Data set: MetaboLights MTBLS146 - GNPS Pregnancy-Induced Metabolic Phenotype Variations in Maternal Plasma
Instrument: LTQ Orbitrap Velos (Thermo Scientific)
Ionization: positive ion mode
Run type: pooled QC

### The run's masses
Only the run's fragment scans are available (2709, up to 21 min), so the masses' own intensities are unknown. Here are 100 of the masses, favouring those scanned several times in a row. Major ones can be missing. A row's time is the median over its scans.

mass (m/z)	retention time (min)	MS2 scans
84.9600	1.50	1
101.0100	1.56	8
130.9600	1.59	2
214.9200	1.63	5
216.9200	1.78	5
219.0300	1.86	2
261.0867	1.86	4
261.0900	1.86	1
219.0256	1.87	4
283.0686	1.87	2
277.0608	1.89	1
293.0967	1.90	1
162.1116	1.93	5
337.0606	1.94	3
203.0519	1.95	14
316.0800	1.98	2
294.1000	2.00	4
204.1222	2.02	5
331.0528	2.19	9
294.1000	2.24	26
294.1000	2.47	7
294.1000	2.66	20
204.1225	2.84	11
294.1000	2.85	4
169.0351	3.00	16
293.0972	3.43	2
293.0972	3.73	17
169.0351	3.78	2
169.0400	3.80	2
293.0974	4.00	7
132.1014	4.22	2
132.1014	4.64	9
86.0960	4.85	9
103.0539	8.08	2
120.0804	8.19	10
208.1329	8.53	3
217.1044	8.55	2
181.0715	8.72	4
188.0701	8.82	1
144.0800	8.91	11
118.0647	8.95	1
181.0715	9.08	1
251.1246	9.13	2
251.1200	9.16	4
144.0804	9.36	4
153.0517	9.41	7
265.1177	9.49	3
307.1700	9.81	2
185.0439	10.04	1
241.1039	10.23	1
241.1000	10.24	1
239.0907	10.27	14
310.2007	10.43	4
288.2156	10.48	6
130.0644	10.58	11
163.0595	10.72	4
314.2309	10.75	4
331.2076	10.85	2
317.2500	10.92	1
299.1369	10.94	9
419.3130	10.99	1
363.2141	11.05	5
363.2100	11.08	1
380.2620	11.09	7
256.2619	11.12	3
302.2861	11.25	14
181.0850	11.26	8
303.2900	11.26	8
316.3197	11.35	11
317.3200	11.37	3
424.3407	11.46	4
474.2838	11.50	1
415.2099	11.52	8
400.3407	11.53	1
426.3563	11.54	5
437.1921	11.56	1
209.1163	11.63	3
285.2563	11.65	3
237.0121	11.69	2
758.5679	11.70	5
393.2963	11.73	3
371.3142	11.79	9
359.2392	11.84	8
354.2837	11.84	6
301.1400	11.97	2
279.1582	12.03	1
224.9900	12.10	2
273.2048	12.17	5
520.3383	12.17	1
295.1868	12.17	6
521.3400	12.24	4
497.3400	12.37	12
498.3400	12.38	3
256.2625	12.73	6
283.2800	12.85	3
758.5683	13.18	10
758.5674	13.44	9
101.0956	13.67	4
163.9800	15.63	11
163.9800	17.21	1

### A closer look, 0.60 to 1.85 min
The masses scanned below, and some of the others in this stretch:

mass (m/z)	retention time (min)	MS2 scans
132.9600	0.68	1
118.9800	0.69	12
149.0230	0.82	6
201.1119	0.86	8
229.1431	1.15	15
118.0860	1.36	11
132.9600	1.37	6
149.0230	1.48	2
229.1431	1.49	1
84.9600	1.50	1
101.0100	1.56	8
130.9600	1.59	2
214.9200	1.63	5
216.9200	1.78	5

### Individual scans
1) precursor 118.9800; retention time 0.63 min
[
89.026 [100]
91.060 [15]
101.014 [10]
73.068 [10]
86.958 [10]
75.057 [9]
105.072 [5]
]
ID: Reads as inorganic or metal-containing ion. This scan alone may not settle the call.

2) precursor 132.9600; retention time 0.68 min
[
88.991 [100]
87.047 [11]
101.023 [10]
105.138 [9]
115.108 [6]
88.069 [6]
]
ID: Reads as inorganic or metal-containing ion. This scan alone may not settle the call.

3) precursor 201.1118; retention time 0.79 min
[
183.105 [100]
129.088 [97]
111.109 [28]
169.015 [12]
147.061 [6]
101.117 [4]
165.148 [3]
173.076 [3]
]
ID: Tentative composition C10H17O4+. This scan alone may not settle the call. Some main peaks are unassigned, so the spectrum may be mixed.

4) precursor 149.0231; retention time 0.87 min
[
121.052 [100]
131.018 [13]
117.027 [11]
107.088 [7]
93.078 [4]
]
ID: Tentative composition C8H5O3+. This scan alone may not settle the call. Some main peaks are unassigned, so the spectrum may be mixed.

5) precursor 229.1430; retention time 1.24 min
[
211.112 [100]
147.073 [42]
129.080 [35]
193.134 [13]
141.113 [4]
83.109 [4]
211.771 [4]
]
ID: Tentative composition C12H21O4+. This scan alone may not settle the call. Some main peaks are unassigned, so the spectrum may be mixed.

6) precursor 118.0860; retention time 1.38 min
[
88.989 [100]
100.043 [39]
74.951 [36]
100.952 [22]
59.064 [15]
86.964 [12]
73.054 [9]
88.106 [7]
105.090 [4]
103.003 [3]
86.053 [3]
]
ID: Tentative composition C5H12NO2+. Some main peaks are unassigned, so the spectrum may be mixed.

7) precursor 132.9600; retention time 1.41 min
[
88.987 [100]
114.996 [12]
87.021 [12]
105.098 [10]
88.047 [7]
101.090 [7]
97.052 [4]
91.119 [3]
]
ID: Reads as inorganic or metal-containing ion. This scan alone may not settle the call.

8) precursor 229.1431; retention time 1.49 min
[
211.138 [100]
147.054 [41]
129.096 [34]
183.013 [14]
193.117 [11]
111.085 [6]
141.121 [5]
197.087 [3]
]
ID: Tentative composition C12H21O4+. This scan alone may not settle the call. Some main peaks are unassigned, so the spectrum may be mixed.

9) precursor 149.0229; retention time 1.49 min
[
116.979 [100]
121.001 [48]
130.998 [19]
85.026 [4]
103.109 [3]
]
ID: Tentative composition C8H5O3+. This scan alone may not settle the call. Some main peaks are unassigned, so the spectrum may be mixed.

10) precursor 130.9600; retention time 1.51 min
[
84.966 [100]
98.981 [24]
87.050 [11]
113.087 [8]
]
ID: Reads as inorganic or metal-containing ion. This scan alone may not settle the call.

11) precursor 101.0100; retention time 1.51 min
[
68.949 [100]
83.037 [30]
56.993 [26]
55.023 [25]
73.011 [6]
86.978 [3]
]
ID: Reads as inorganic or metal-containing ion. This scan alone may not settle the call.

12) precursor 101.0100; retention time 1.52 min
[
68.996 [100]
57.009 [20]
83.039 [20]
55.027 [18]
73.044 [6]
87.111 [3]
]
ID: Reads as inorganic or metal-containing ion. This scan alone may not settle the call.

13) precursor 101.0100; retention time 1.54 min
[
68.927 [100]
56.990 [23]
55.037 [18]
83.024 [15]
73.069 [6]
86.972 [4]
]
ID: Reads as inorganic or metal-containing ion. This scan alone may not settle the call.

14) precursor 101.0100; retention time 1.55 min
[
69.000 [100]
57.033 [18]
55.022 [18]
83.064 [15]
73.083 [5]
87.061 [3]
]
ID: Reads as inorganic or metal-containing ion. This scan alone may not settle the call.

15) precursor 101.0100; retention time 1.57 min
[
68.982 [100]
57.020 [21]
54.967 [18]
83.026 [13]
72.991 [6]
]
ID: Reads as inorganic or metal-containing ion. This scan alone may not settle the call.

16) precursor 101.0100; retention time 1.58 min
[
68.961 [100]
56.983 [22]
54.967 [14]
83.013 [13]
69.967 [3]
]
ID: Reads as inorganic or metal-containing ion.

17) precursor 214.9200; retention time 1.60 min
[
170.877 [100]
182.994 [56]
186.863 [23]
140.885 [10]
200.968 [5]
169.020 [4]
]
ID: Reads as inorganic or metal-containing ion.

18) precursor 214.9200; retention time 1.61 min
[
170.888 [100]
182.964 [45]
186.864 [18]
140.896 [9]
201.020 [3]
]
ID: Reads as inorganic or metal-containing ion. This scan alone may not settle the call.

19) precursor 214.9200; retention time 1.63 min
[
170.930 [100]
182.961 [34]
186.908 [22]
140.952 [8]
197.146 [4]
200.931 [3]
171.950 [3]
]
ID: Reads as inorganic or metal-containing ion.

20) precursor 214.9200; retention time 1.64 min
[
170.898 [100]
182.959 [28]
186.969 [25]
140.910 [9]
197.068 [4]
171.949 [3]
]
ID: Reads as inorganic or metal-containing ion. This scan alone may not settle the call.

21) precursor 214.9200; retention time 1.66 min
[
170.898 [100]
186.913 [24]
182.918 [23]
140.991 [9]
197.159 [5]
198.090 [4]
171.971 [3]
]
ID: Reads as inorganic or metal-containing ion. This scan alone may not settle the call.

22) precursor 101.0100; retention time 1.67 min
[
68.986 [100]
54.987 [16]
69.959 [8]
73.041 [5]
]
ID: Reads as inorganic or metal-containing ion. This scan alone may not settle the call.

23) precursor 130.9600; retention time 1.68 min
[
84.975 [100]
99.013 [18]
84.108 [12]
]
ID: Reads as inorganic or metal-containing ion. This scan alone may not settle the call.

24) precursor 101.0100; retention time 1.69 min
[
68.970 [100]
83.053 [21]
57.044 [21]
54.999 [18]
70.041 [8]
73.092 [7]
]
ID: Reads as inorganic or metal-containing ion. This scan alone may not settle the call.

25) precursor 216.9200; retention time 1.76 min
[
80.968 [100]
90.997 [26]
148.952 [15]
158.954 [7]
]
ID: Reads as inorganic or metal-containing ion. This scan alone may not settle the call.

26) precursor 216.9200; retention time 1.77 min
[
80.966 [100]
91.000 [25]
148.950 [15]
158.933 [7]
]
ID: Reads as inorganic or metal-containing ion.

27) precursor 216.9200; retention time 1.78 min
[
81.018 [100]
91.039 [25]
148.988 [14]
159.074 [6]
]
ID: Reads as inorganic or metal-containing ion. This scan alone may not settle the call.

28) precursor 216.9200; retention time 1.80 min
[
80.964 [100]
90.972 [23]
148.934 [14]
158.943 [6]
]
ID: Reads as inorganic or metal-containing ion.

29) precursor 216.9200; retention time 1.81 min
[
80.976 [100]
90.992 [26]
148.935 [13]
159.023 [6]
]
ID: Reads as inorganic or metal-containing ion. This scan alone may not settle the call.

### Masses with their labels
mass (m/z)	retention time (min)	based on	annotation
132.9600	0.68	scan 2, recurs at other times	probably an inorganic or metal-containing ion (perhaps background, or a peak's tail)
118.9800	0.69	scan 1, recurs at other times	probably an inorganic or metal-containing ion (perhaps background, or a peak's tail)
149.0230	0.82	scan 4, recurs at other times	tentatively C8H5O3+ (the spectrum may be mixed) (perhaps background, or a peak's tail)
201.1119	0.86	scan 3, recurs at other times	tentatively C10H17O4+ (the spectrum may be mixed) (perhaps background, or a peak's tail)
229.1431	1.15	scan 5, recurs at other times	tentatively C12H21O4+ (the spectrum may be mixed) (perhaps background, or a peak's tail)
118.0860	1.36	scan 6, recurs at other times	tentatively C5H12NO2+ (the spectrum may be mixed) (perhaps background, or a peak's tail)
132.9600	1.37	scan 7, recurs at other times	probably an inorganic or metal-containing ion (perhaps background, or a peak's tail)
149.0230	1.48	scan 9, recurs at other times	tentatively C8H5O3+ (the spectrum may be mixed) (perhaps background, or a peak's tail)
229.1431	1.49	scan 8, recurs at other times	tentatively C12H21O4+ (the spectrum may be mixed) (perhaps background, or a peak's tail)
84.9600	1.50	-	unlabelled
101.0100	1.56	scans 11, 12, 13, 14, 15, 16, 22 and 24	probably an inorganic or metal-containing ion
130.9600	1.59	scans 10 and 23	probably an inorganic or metal-containing ion
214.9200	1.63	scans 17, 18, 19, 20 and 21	probably an inorganic or metal-containing ion
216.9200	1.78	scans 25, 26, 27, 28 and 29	probably an inorganic or metal-containing ion